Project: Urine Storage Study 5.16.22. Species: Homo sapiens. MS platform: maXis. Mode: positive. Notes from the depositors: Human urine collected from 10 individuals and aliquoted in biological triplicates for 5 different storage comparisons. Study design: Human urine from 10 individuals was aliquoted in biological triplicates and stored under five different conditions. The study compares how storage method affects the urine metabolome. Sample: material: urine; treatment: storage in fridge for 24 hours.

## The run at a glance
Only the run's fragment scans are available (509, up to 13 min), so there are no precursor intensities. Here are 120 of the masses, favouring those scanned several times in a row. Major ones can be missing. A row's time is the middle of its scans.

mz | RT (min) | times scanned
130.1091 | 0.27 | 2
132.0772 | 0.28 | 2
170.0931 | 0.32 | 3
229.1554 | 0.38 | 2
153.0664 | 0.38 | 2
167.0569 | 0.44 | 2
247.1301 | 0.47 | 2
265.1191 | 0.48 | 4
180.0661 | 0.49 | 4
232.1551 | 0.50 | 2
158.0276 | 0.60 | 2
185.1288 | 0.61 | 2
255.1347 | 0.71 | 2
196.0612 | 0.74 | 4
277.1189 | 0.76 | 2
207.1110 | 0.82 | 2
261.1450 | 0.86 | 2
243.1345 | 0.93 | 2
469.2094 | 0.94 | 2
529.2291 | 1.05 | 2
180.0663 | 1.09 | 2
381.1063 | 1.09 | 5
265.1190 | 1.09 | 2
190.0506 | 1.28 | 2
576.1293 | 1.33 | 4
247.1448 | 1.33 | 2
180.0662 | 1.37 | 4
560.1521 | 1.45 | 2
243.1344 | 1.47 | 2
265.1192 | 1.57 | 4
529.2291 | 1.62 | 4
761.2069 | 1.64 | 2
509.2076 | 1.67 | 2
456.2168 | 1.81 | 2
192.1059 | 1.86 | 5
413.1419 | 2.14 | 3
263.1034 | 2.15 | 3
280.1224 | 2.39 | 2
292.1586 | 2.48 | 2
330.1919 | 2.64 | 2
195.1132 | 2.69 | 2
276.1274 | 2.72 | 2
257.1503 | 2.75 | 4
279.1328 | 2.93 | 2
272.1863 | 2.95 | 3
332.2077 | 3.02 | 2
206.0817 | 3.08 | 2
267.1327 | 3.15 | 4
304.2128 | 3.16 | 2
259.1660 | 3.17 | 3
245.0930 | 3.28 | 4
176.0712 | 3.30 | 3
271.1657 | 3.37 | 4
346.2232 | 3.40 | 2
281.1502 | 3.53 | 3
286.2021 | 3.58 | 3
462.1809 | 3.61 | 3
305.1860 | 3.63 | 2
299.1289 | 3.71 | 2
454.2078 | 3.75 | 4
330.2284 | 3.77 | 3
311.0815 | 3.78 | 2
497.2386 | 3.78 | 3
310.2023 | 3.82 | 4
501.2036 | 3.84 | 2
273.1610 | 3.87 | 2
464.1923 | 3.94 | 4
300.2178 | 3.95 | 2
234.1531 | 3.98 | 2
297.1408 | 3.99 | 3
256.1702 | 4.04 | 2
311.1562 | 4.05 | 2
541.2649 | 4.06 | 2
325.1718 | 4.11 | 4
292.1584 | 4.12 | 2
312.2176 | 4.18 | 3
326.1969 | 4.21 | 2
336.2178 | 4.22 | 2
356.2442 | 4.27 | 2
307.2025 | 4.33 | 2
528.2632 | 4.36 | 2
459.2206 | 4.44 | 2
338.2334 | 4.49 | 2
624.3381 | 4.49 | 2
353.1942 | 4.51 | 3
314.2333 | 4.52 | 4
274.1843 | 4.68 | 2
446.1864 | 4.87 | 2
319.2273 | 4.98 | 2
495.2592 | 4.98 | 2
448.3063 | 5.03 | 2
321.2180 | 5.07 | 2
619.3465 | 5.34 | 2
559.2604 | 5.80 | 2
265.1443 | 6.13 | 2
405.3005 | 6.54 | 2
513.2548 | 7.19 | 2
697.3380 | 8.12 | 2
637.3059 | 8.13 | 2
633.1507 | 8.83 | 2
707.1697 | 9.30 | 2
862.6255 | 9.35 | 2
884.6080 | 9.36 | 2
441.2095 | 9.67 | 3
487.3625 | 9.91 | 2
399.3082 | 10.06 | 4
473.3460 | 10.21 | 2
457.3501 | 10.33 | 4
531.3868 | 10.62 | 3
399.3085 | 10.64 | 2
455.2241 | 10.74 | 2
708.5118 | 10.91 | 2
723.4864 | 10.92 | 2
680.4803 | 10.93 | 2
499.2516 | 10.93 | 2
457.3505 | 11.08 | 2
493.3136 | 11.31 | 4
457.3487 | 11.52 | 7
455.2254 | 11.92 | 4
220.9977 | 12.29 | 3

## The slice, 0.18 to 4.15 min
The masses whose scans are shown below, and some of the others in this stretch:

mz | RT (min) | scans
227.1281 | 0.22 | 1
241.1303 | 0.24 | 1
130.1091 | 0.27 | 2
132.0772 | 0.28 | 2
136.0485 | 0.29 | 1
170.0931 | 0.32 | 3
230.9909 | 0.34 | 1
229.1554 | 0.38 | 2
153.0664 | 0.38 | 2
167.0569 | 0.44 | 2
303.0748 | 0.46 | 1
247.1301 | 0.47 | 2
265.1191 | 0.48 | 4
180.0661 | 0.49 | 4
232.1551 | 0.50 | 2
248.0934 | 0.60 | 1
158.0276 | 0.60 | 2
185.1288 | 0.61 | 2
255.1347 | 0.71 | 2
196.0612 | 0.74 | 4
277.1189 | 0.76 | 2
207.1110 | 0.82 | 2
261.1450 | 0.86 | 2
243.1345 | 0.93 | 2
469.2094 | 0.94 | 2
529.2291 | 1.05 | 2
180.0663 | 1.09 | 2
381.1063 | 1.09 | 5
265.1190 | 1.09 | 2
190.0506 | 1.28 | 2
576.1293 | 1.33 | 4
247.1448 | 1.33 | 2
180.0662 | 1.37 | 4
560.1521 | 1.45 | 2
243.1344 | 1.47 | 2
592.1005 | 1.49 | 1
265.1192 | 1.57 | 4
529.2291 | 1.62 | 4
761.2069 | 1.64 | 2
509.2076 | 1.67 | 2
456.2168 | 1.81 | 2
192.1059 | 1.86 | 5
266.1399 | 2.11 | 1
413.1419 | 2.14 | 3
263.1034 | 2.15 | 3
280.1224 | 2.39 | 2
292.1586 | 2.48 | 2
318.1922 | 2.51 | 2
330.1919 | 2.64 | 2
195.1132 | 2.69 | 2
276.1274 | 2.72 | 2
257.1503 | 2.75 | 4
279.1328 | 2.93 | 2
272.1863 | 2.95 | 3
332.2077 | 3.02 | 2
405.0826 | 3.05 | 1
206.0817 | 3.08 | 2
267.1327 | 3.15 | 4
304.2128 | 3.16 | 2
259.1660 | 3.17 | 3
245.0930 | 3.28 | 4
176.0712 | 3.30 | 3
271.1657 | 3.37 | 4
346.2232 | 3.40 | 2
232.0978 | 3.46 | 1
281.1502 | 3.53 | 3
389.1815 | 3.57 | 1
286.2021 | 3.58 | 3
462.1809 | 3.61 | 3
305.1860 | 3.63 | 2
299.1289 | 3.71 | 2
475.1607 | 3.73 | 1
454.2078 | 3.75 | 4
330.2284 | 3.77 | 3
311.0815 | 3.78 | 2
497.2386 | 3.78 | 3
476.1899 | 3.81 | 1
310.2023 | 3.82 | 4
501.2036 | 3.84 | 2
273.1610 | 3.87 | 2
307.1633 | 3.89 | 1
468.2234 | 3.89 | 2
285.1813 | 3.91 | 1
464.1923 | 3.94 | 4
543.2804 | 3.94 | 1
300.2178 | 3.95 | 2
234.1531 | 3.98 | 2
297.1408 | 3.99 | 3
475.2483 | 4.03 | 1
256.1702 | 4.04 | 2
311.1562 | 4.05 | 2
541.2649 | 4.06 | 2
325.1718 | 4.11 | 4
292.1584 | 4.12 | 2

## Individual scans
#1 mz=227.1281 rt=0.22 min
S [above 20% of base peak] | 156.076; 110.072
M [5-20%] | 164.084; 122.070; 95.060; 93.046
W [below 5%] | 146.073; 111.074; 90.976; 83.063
Low-mass fragments fit 110.072 C5H8N3+, 95.060 C5H7N2+. Often a marker: 110.072 (histidine immonium); isomers are possible. No formula scored well. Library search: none.

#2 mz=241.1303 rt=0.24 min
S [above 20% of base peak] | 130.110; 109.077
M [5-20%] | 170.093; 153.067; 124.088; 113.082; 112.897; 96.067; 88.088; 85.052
[M+H]+ of C10H16N4O3; best candidate, uncertain: Anserine, Cn1cncc1CC(NC(=O)CCN)C(=O)O. Estimated probability 0.60.
Peaks: 88.088 C3H10N3+; 109.077 C6H9N2+; 113.082 C4H9N4+; 124.088 C6H10N3+; 153.067 C7H9N2O2+ (C3H8N2O lost); 170.093 C7H12N3O2+ (C3H5NO lost)
Possible structures for C10H16N4O3 [M+H]+ (probability): Anserine, Cn1cncc1CC(NC(=O)CCN)C(=O)O (0.60); Balenine, Cn1cnc(CC(NC(=O)CCN)C(=O)O)c1 (0.06); CC(N)C(=O)NC(Cc1cncn1C)C(=O)O (0.05); Cn1cnc(CC(N)C(=O)OC(=O)CCN)c1 (0.03); other (0.26)

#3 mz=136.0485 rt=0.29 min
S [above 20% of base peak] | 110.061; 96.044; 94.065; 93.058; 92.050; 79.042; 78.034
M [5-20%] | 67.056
No formula scored well. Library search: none.

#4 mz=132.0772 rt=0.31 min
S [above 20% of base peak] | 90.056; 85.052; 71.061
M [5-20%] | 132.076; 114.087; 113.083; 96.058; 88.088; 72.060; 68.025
[M+H]+ of C4H9N3O2; best candidate, uncertain: Creatine, CN(CC(=O)O)C(=N)N. The call may need more than this one scan. Estimated probability 0.51.
Peaks: 71.061 C3H7N2+ (CH3NO2 lost); 88.088 C3H10N3+ (CO2 lost); 132.076 C4H10N3O2+ precursor
Possible structures for C4H9N3O2 [M+H]+ (probability): Creatine, CN(CC(=O)O)C(=N)N (0.51); other (0.49)

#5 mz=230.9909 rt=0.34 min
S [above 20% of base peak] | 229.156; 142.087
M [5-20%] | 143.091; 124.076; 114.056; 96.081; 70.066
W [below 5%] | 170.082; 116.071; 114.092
No formula scored well. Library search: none.

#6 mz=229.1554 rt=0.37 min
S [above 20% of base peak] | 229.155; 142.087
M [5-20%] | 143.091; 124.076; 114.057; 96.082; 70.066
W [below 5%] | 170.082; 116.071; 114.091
[M]+ of C11H21N2O3; best candidate, uncertain: Tmap, CC(C(=O)N1CCCC1C(=O)[O-])[N+](C)(C)C. Estimated probability 0.68.
Peaks: 70.066 C4H8N+; 96.082 C6H10N+; 124.076 C7H10NO+; 142.087 C7H12NO2+ (C4H9NO lost); 229.155 C11H21N2O3+ precursor
Possible structures (probability): Tmap, CC(C(=O)N1CCCC1C(=O)[O-])[N+](C)(C)C as [M]+ (0.68); C[N+](C)(C)CCC(=O)N1CCCC1C(=O)O as [M]+ (in silico) (0.03); other (0.29)

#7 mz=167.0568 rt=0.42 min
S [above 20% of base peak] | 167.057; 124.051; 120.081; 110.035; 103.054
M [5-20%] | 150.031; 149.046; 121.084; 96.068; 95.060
Ion C6H7N4O2+, likely [M+H]+ of C6H6N4O2; structure open.

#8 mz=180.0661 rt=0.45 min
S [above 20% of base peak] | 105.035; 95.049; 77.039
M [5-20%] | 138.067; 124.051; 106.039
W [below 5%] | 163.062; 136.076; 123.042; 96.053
Composition C9H10NO3+; not identified further. A better scan would help confirm this. Estimated probability 0.98.
Peaks: 77.039 C6H5+; 95.049 C6H7O+ (C3H3NO2 lost); 105.035 C7H5O+ (C2H5NO2 lost); 138.067 C8H10O2+•

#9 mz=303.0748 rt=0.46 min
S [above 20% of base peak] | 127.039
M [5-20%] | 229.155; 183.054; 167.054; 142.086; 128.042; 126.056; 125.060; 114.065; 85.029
Likely Phenylacetylglutamine, NC(=O)CCC(NC(=O)Cc1ccccc1)C(=O)O (C13H16N2O4, [M+K]+). This ion alone may not settle the call. Estimated probability 0.71.
Peaks: 85.029 C4H5O2+; 125.060 C7H9O2+; 127.039 C6H7O3+; 142.086 C7H12NO2+; 183.054 C6H12KN2O2+

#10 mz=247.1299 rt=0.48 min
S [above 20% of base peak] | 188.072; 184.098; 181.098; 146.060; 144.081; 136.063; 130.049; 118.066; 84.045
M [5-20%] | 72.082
Ion C10H19N2O5+, likely [M+H]+ of C10H18N2O5; structure open. A better scan would help confirm this. Estimated probability 0.93.
Peaks: 84.045 C4H6NO+; 118.066 C8H8N+; 130.049 C5H8NO3+; 136.063 C7H8N2O+•; 146.060 C9H8NO+; 181.098 C9H13N2O2+; 184.098 C9H14NO3+ (CH5NO2 lost)
Possible structures for C10H18N2O5 [M+H]+ (probability): gamma-glutamylvaline, CC(C)C(NC(=O)CCC(N)C(=O)O)C(=O)O (0.17); 2-amino-5-[[(1S)-1-carboxybutyl]amino]-5-oxopentanoic acid, CCCC(NC(=O)CCC(N)C(=O)O)C(=O)O (0.13); other (0.70)

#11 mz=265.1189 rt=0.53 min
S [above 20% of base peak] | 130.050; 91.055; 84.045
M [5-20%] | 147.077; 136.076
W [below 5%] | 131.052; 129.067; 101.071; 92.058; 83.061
Elutes with scan 9, and together they fit one molecule, C13H16N2O4, as [M+K]+ there and [M+H]+ here. [M+H]+, C13H16N2O4, NC(=O)CCC(NC(=O)Cc1ccccc1)C(=O)O, Phenylacetylglutamine [level 2].
Peaks: 83.061 C4H7N2+; 84.045 C4H6NO+; 91.055 C7H7+ benzyl/tropylium; 101.071 C4H9N2O+; 130.050 C5H8NO3+ (*C(CCC(N)=O)C(=O)O); 136.076 C8H10NO+ (*NC(=O)Cc1ccccc1); 147.077 C5H11N2O3+ (*NC(CCC(N)=O)C(=O)O)

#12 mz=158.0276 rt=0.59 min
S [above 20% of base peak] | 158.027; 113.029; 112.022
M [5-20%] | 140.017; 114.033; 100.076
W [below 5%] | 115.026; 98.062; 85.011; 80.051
Likely Cc1ncsc1CC(=O)O (C6H7NO2S, [M+H]+). Estimated probability 0.74.
Peaks: 112.022 C5H6NS+ (CH2O2 lost); 140.017 C6H6NOS+ (H2O lost); 158.027 C6H8NO2S+ precursor
Possible structures for C6H7NO2S [M+H]+ (probability): Cc1ncsc1CC(=O)O (0.74); other (0.26)

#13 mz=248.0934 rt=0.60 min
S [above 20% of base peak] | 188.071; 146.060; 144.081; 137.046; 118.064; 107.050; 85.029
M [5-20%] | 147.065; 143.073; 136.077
Ion C13H14NO4+, likely [M+H]+ of C13H13NO4; structure open. Estimated probability 0.77.
Peaks: 85.029 C4H5O2+; 107.050 C7H7O+; 118.064 C8H8N+; 136.077 C8H10NO+; 143.073 C10H9N+•; 144.081 C10H10N+; 146.060 C9H8NO+; 188.071 C11H10NO2+ (C2H4O2 lost)

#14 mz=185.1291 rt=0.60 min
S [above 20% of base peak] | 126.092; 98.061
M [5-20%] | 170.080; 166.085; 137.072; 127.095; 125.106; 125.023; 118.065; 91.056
Likely N-[3-(2-oxopyrrolidin-1-yl)propyl]acetamide, CC(=O)NCCCN1CCCC1=O (C9H16N2O2, [M+H]+). Estimated probability 0.76.
Peaks: 98.061 C5H8NO+ (C4H9NO lost); 118.065 C8H8N+; 126.092 C7H12NO+ (*CCCN1CCCC1=O); 137.072 C7H9N2O+
Possible structures for C9H16N2O2 [M+H]+ (probability): N-[3-(2-oxopyrrolidin-1-yl)propyl]acetamide, CC(=O)NCCCN1CCCC1=O (0.76); other (0.24)

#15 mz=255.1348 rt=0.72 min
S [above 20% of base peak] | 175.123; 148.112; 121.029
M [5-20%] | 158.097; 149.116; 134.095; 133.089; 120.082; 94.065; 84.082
Ion C12H19N2O4+, likely [M+H]+ of C12H18N2O4; structure open. Estimated probability 0.87.
Peaks: 94.065 C6H8N+; 120.082 C8H10N+; 121.029 C7H5O2+; 133.089 C9H11N+•; 148.112 C10H14N+; 158.097 C11H12N+; 175.123 C11H15N2+ (CH4O4 lost)

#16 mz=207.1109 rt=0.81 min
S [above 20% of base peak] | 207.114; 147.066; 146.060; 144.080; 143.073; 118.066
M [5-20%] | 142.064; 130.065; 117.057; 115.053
Likely N-[3-(2-oxopyrrolidin-1-yl)propyl]acetamide, CC(=O)NCCCN1CCCC1=O (C9H16N2O2, [M+Na]+). This ion alone may not settle the call. Estimated probability 0.73.
Peaks: 117.057 C8H7N+•; 118.066 C8H8N+; 130.065 C9H8N+

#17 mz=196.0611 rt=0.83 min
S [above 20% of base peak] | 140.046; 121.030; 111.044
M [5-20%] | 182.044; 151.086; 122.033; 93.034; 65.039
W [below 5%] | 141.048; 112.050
Composition C9H10NO4+; not identified further. A better scan would help confirm this.

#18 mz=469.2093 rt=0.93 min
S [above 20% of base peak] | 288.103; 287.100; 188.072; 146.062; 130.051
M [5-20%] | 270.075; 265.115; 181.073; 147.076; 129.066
Best ion formula, uncertain: C24H29N4O6+. A better scan would help confirm this. Estimated probability 0.74.
Peaks: 129.066 C5H9N2O2+; 130.051 C5H8NO3+; 147.076 C5H11N2O3+; 181.073 C7H9N4O2+; 188.072 C11H10NO2+; 265.115 C8H17N4O6+; 270.075 C13H10N4O3+•; 287.100 C10H15N4O6+

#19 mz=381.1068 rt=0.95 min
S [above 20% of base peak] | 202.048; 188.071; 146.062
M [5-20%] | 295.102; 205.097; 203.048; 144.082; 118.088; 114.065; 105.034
Best ion formula, uncertain: C18H18N2NaO6+. Estimated probability 0.84.
Peaks: 105.034 C7H5O+; 118.088 C5H12NO2+; 144.082 C10H10N+; 188.071 C11H10NO2+; 202.048 C9H9NNaO3+; 203.048 C13H8NaO+

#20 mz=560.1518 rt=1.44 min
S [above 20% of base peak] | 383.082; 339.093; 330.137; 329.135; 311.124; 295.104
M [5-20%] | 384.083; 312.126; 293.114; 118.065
Low-mass fragments fit 118.065 C8H8N+. Tentative formulas, best first: C25H26N3O12+ 0.20. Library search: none.

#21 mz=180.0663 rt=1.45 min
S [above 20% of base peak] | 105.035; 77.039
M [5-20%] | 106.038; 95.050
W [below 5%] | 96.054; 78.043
Mass differences fit C2H5NO2 to 105.035. Low-mass fragments fit 95.050 C6H7O+, 77.039 C6H5+. No formula scored well. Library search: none.

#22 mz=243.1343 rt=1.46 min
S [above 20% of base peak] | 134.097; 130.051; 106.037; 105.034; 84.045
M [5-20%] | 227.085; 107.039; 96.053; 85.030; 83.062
Best ion formula, uncertain: C11H19N2O4+. Estimated probability 0.66.
Peaks: 83.062 C4H7N2+; 84.045 C4H6NO+; 105.034 C7H5O+; 130.051 C5H8NO3+; 134.097 C9H12N+

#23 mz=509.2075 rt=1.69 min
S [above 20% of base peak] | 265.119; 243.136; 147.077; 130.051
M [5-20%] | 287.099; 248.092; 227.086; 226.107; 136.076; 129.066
Low-mass fragments fit 147.077 C5H11N2O3+, 136.076 C8H10NO+, 130.051 C5H8NO3+, 129.066 C5H9N2O2+. No formula scored well. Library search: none.

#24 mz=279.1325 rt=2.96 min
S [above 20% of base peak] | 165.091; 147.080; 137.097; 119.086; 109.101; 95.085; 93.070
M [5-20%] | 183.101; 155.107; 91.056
Composition C12H20N2NaO4+; not identified further. This ion alone may not settle the call. Estimated probability 0.91.
Peaks: 93.070 C7H9+; 95.085 C7H11+; 109.101 C8H13+; 119.086 C9H11+; 137.097 C9H13O+; 155.107 C9H15O2+; 165.091 C10H13O2+

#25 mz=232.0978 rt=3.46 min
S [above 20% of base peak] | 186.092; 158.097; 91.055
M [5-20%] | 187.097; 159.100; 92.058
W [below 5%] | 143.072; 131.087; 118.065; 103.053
Ion C13H14NO3+, likely [M+H]+ of C13H13NO3; structure open. Estimated probability 0.86.
Peaks: 91.055 C7H7+; 158.097 C11H12N+ (C2H2O3 lost); 186.092 C12H12NO+ (CH2O2 lost)
Possible structures for C13H13NO3 [M+H]+ (probability): O=C(O)C(Cc1ccccc1)N1CC=CC1=O (in silico) (0.09); O=C(O)C1CCC(=O)N1C=Cc1ccccc1 (in silico) (0.04); 1-benzyl-3-oxa-8-azabicyclo[3.2.1]octane-2,4-dione, O=C1OC(=O)C2(Cc3ccccc3)CCC1N2 (0.04); other (0.83)

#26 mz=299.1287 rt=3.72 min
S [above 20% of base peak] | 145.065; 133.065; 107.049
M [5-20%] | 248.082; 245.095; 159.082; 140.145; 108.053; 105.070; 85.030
Likely Enterolactone, O=C1OCC(Cc2cccc(O)c2)C1Cc1cccc(O)c1 (C18H18O4, [M+H]+). Estimated probability 0.86.
Peaks: 105.070 C8H9+; 107.049 C7H7O+ (*Cc1cccc(O)c1); 133.065 C9H9O+; 145.065 C10H9O+
Possible structures for C18H18O4 [M+H]+ (probability): Enterolactone, O=C1OCC(Cc2cccc(O)c2)C1Cc1cccc(O)c1 (0.86); other (0.14)

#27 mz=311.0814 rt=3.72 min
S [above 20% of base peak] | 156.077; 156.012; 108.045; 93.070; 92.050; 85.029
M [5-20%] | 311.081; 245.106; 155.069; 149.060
Likely Sulfadimethoxine, COc1cc(NS(=O)(=O)c2ccc(N)cc2)nc(OC)n1 or a close isomer (C12H14N4O4S, [M+H]+). Estimated probability 0.89.
Peaks: 85.029 C4H5O2+; 92.050 C6H6N+; 93.070 C7H9+; 108.045 C6H6NO+; 149.060 C9H9O2+; 155.069 C6H9N3O2+•; 156.012 C6H6NO2S+; 156.077 C6H10N3O2+; 311.081 C12H15N4O4S+ precursor
Possible structures for C12H14N4O4S [M+H]+ (probability): Sulfadimethoxine, COc1cc(NS(=O)(=O)c2ccc(N)cc2)nc(OC)n1 (0.49); sulphamoprine, COc1cc(OC)nc(NS(=O)(=O)c2ccc(N)cc2)n1 (0.18); Sulfadoxine, COc1ncnc(NS(=O)(=O)c2ccc(N)cc2)c1OC (0.14); other (0.19)

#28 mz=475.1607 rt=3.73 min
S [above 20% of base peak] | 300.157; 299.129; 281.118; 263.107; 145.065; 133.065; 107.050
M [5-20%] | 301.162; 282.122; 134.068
Ion C24H27O10+, likely [M+H]+ of C24H26O10; structure open. Estimated probability 0.95. Likely class: Lignan glycosides.
Peaks: 107.050 C7H7O+; 133.065 C9H9O+; 145.065 C10H9O+; 263.107 C18H15O2+; 281.118 C18H17O3+; 299.129 C18H19O4+
Possible structures for C24H26O10 [M+H]+ (probability): Enterolactone 3''-glucuronide, O=C1OCC(Cc2cccc(OC3OC(C(=O)O)C(O)C(O)C3O)c2)C1Cc1cccc(O)c1 (0.36); Enterolactone 3'-glucuronide, O=C1OCC(Cc2cccc(O)c2)C1Cc1cccc(OC2OC(C(=O)O)C(O)C(O)C2O)c1 (0.32); other (0.32)

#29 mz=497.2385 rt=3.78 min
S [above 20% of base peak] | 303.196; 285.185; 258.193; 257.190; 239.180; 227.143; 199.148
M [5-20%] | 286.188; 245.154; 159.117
Ion C25H37O10+, likely [M+H]+ of C25H36O10; structure open. Estimated probability 0.88.
Peaks: 159.117 C12H15+; 199.148 C15H19+; 227.143 C16H19O+; 239.180 C18H23+; 245.154 C16H21O2+; 257.190 C18H25O+; 285.185 C19H25O2+; 303.196 C19H27O3+

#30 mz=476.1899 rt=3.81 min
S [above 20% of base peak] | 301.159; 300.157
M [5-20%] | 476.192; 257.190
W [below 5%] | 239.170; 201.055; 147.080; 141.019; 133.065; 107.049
Best ion formula, uncertain: C22H31NNaO9+. Estimated probability 0.59.
Peaks: 257.190 C18H25O+; 300.157 C16H23NNaO3+; 476.192 C22H31NNaO9+ precursor

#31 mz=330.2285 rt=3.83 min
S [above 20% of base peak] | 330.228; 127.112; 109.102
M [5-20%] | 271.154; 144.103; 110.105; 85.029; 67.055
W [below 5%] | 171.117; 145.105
Ion C17H32NO5+, likely [M+H]+ of C17H31NO5; structure open. Estimated probability 0.87.
Peaks: 67.055 C5H7+; 85.029 C4H5O2+; 109.102 C8H13+; 127.112 C8H15O+; 144.103 C7H14NO2+; 271.154 C14H23O5+ (C3H9N lost); 330.228 C17H32NO5+ precursor

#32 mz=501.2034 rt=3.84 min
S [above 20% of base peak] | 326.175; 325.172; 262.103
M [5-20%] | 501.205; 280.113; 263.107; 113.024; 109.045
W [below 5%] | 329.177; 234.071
Ion C26H30FN2O7+, likely [M+H]+ of C26H29FN2O7; structure open. Estimated probability 0.94.
Peaks: 109.045 C7H6F+; 234.071 C16H9FN+; 262.103 C18H13FN+; 280.113 C18H15FNO+; 325.172 C20H22FN2O+; 501.205 C26H30FN2O7+ precursor
Possible structures for C26H29FN2O7 [M+H]+ (probability): CN(C)CCC=C(c1ccc(F)cc1)c1ccc(C#N)cc1COC1OC(C(=O)O)C(O)C(O)C1O (in silico) (0.09); CCN(CCCC1(c2ccc(F)cc2)OCc2cc(C#N)ccc21)C1OC(C(=O)O)C(O)C(O)C1O (in silico) (0.03); C[N+](C)(CCCC1(c2ccc(F)cc2)OCc2cc(C#N)ccc21)C1OC(C(=O)[O-])C(O)C(O)C1O (in silico) (0.03); other (0.85)

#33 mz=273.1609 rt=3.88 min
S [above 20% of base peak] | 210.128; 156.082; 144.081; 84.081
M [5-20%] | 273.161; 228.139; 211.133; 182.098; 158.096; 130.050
Mass differences fit CH3NO to 228.139. Low-mass fragments fit 158.096 C11H12N+, 144.081 C10H10N+, 84.081 C5H10N+. Often a marker: 84.081 (lysine or pipecolate immonium); isomers are possible. Tentative formulas, best first: C16H21N2O2+ 0.30. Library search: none.

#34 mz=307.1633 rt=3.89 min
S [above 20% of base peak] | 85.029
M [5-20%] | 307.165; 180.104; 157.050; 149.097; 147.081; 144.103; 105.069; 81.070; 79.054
Best ion formula, uncertain: C14H24N2NaO4+. This ion alone may not settle the call. Estimated probability 0.72.
Peaks: 79.054 C6H7+; 81.070 C6H9+; 85.029 C4H5O2+; 105.069 C8H9+; 144.103 C7H14NO2+; 147.081 C10H11O+; 149.097 C10H13O+; 157.050 C7H9O4+; 307.165 C14H24N2NaO4+ precursor

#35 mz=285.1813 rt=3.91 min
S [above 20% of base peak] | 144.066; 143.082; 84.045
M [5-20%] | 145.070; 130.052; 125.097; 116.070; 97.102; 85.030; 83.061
Ion C14H25N2O4+, likely [M+H]+ of C14H24N2O4; structure open. Estimated probability 0.79. Likely class: Carboxylic acids and derivatives.
Peaks: 83.061 C4H7N2+; 84.045 C4H6NO+; 97.102 C7H13+; 125.097 C8H13O+; 143.082 C6H11N2O2+; 144.066 C6H10NO3+
Possible structures (probability): CCCCCC=CC(=O)NC(CCC(N)=O)C(=O)OC as [M+H]+ (in silico) (0.15); CCCCCC(O)CC(=O)NC(CCC(N)=O)C(=O)OC as [M+H-H2O]+ (in silico) (0.05); other (0.80)

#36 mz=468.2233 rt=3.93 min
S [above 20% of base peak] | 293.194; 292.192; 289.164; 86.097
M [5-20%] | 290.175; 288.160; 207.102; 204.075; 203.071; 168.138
Ion C23H34NO9+, likely [M+H]+ of C23H33NO9; structure open. Estimated probability 0.89.
Peaks: 86.097 C5H12N+; 168.138 C10H18NO+; 203.071 C12H11O3+; 207.102 C12H15O3+; 288.160 C17H22NO3+; 290.175 C17H24NO3+; 292.192 C17H26NO3+
Possible structures for C23H33NO9 [M+H]+ (probability): COc1cc(CCCCC(=O)N2CCCCC2)ccc1OC1OC(C(=O)O)C(O)C(O)C1O (in silico) (0.20); other (0.80)

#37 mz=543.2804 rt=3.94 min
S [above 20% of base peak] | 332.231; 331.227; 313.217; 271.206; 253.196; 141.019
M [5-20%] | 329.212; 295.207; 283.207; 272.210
Ion C27H43O11+, likely [M+H]+ of C27H42O11; structure open. Estimated probability 0.93.
Peaks: 141.019 C6H5O4+; 253.196 C19H25+; 271.206 C19H27O+; 283.207 C20H27O+; 295.207 C21H27O+; 313.217 C21H29O2+; 329.212 C21H29O3+; 331.227 C21H31O3+
Possible structures for C27H42O11 [M+H]+ (probability): CC12CCC(OC3OC(C(=O)O)C(O)C(O)C3O)CC1CCC1C2C(=O)CC2(C)C1CCC2(O)C(O)CO (0.23); Cortolone-3-glucuronide, CC12CC(OC3OC(C(=O)O)C(O)C(O)C3O)CCC1CCC1C2C(=O)CC2(C)C1CCC2(O)C(O)CO (0.13); CC12CCC(O)CC1CCC1C2C(O)CC2(C)C1CCC2(O)C(=O)COC1OC(C(=O)O)C(O)C(O)C1O (0.05); other (0.59)

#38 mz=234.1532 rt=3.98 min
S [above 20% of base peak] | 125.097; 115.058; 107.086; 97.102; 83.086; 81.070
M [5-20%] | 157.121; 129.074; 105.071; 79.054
Tentative formulas, best first: C11H24NO2S+ 0.60. If right, neutral C11H23NO2S, [M+H]+. If C11H24NO2S+: fragment formulas: 129.074 C7H13S+, 125.097 C8H13O+, 115.058 C6H11S+, 107.086 C8H11+, 105.071 C8H9+, 97.102 C7H13+, 83.086 C6H11+, 81.070 C6H9+, 79.054 C6H7+. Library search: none.

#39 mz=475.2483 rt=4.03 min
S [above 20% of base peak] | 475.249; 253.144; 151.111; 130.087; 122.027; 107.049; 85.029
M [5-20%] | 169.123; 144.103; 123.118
Ion C22H39N2O7S+, likely [M+H]+ of C22H38N2O7S; structure open. Estimated probability 0.77.
Peaks: 85.029 C4H5O2+; 107.049 C7H7O+; 122.027 C3H8NO2S+; 130.087 C6H12NO2+; 169.123 C10H17O2+; 253.144 C14H21O4+; 475.249 C22H39N2O7S+ precursor
Possible structures for C22H38N2O7S [M+H]+ (probability): CCCCCC=CC(CC(=O)OC(CC(=O)[O-])C[N+](C)(C)C)SCC(NC(C)=O)C(=O)O (in silico) (0.17); other (0.83)

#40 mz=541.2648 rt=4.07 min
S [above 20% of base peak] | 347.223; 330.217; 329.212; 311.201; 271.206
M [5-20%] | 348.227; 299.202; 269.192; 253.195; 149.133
[M+H]+ of C27H40O11; a weak lead is CC12CCC(OC3OC(C(=O)O)C(O)C(O)C3O)CC1CCC1C2C(=O)CC2(C)C1CCC2(O)C(=O)CO or something close to it. Estimated probability 0.51.
Peaks: 149.133 C11H17+; 269.192 C19H25O+; 271.206 C19H27O+; 299.202 C20H27O2+; 311.201 C21H27O2+; 329.212 C21H29O3+; 347.223 C21H31O4+
Possible structures for C27H40O11 [M+H]+ (probability): CC12CCC(OC3OC(C(=O)O)C(O)C(O)C3O)CC1CCC1C2C(=O)CC2(C)C1CCC2(O)C(=O)CO (0.33); CC12CCC(O)CC1CCC1C2C(=O)CC2(C)C1CCC2(O)C(=O)COC1OC(C(=O)O)C(O)C(O)C1O (0.23); other (0.44)

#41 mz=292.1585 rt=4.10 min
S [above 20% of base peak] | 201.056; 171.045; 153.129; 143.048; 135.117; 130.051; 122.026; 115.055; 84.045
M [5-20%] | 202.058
Low-mass fragments fit 135.117 C10H15+, 130.051 C5H8NO3+, 115.055 C9H7+, 84.045 C4H6NO+. Often a marker: 84.045 (glutamate or glutamine fragment); isomers are possible. No formula scored well. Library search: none.

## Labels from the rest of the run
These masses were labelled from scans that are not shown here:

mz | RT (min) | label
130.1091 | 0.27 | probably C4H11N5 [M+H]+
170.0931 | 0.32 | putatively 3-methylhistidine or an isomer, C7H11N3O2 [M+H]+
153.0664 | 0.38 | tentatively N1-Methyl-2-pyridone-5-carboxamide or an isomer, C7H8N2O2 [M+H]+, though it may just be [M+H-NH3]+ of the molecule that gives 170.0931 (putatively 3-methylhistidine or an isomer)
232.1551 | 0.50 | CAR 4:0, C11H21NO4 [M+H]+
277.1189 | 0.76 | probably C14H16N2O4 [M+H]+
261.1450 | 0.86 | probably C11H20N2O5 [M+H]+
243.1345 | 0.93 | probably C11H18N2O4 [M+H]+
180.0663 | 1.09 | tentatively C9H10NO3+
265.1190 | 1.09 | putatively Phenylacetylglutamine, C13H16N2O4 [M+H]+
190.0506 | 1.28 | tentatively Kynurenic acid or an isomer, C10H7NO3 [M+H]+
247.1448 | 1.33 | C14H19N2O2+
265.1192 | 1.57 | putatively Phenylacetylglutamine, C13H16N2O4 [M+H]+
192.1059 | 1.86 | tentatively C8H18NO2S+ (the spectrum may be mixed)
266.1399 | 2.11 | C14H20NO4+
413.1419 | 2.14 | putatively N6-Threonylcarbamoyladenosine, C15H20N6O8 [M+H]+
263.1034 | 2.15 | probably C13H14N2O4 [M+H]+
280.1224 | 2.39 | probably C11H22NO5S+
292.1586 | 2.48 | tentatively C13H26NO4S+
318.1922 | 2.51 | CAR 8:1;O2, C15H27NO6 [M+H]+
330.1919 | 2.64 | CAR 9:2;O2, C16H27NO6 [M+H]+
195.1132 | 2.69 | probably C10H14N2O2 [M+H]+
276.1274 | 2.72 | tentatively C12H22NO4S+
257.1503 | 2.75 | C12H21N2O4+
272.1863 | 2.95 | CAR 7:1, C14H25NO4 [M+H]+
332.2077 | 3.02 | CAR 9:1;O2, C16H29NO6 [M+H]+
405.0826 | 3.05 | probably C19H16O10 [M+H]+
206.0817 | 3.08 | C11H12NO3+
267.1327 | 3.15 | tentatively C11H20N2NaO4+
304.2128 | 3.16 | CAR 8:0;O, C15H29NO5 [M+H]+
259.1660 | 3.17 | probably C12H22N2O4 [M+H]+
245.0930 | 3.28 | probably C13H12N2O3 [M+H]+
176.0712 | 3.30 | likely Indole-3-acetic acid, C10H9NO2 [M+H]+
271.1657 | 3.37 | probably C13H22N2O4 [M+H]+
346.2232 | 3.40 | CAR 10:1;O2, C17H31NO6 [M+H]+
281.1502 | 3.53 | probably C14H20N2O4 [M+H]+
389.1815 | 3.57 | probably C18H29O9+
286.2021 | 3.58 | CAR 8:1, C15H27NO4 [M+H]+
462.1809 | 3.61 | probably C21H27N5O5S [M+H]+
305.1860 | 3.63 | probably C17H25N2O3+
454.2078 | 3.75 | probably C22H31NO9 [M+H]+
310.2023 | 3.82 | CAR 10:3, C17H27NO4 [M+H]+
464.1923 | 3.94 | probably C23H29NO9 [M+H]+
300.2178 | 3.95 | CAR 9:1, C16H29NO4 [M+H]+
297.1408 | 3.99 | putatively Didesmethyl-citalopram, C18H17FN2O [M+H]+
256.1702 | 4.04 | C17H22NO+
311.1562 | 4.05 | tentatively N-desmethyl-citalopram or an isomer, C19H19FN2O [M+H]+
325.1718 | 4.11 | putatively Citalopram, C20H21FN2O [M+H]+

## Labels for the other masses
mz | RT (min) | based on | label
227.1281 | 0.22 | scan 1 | unknown
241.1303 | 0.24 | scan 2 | tentatively Anserine, C10H16N4O3 [M+H]+
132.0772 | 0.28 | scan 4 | tentatively Creatine, C4H9N3O2 [M+H]+
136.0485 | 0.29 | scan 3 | unknown
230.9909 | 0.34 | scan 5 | unknown
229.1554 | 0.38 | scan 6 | tentatively Tmap, C11H21N2O3 [M]+
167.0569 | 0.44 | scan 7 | probably C6H6N4O2 [M+H]+
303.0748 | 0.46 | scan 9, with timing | probably [M+K]+ of the molecule that gives 265.1191 (putatively Phenylacetylglutamine)
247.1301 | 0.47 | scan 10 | probably C10H18N2O5 [M+H]+
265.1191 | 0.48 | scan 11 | putatively Phenylacetylglutamine, C13H16N2O4 [M+H]+
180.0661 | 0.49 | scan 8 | probably C9H10NO3+
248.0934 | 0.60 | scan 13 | probably C13H13NO4 [M+H]+
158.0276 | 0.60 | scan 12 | likely Cc1ncsc1CC(=O)O, C6H7NO2S [M+H]+
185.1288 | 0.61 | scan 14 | likely N-[3-(2-oxopyrrolidin-1-yl)propyl]acetamide, C9H16N2O2 [M+H]+
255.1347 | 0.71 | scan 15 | probably C12H18N2O4 [M+H]+
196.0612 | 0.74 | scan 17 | probably C9H10NO4+
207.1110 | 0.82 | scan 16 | likely N-[3-(2-oxopyrrolidin-1-yl)propyl]acetamide, C9H16N2O2 [M+Na]+
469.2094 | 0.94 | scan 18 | tentatively C24H29N4O6+
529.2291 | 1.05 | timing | probably [2M+H]+ of the molecule that gives 265.1190 (putatively Phenylacetylglutamine)
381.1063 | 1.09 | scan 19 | tentatively C18H18N2NaO6+
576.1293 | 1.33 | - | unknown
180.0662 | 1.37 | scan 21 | unknown
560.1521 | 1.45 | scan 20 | unknown
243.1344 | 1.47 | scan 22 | tentatively C11H19N2O4+
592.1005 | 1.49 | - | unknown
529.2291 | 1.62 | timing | probably [2M+H]+ of the molecule that gives 265.1192 (putatively Phenylacetylglutamine)
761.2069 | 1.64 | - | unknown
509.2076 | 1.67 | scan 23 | unknown
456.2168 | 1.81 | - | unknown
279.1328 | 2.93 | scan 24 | probably C12H20N2NaO4+
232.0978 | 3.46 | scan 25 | probably C13H13NO3 [M+H]+
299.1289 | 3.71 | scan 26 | likely Enterolactone, C18H18O4 [M+H]+
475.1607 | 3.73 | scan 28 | probably C24H26O10 [M+H]+
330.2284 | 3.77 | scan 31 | probably C17H31NO5 [M+H]+
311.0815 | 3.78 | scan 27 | likely Sulfadimethoxine or an isomer, C12H14N4O4S [M+H]+, often an added standard
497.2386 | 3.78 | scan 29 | probably C25H36O10 [M+H]+
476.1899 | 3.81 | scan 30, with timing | probably [M+Na]+ of the molecule that gives 454.2078 (C22H31NO9)
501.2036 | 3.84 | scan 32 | probably C26H29FN2O7 [M+H]+
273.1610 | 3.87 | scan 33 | unknown
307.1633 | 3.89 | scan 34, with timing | probably [M+Na]+ of the molecule that gives 285.1813 (C14H24N2O4)
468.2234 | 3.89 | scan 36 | probably C23H33NO9 [M+H]+
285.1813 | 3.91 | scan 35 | probably C14H24N2O4 [M+H]+
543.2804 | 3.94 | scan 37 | probably C27H42O11 [M+H]+
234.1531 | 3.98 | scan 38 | unknown
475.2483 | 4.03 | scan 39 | probably C22H38N2O7S [M+H]+
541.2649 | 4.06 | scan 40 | tentatively CC12CCC(OC3OC(C(=O)O)C(O)C(O)C3O)CC1CCC1C2C(=O)CC2(C)C1CCC2(O)C(=O)CO or an isomer, C27H40O11 [M+H]+
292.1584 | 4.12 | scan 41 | unknown

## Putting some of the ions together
- At 0.48 min, 2 masses probably come from one molecule, putatively Phenylacetylglutamine (C13H16N2O4): 265.1191 [M+H]+ and 303.0748 [M+K]+.
- At 1.09 min, 2 masses probably come from one molecule, putatively Phenylacetylglutamine (C13H16N2O4): 265.1190 [M+H]+ and 529.2291 [2M+H]+.
- At 1.57 min, 2 masses probably come from one molecule, putatively Phenylacetylglutamine (C13H16N2O4): 265.1192 [M+H]+ and 529.2291 [2M+H]+.
- At 3.75 min, 2 masses probably come from one molecule, C22H31NO9: 454.2078 [M+H]+ and 476.1899 [M+Na]+.
- At 3.91 min, 2 masses probably come from one molecule, C14H24N2O4: 285.1813 [M+H]+ and 307.1633 [M+Na]+.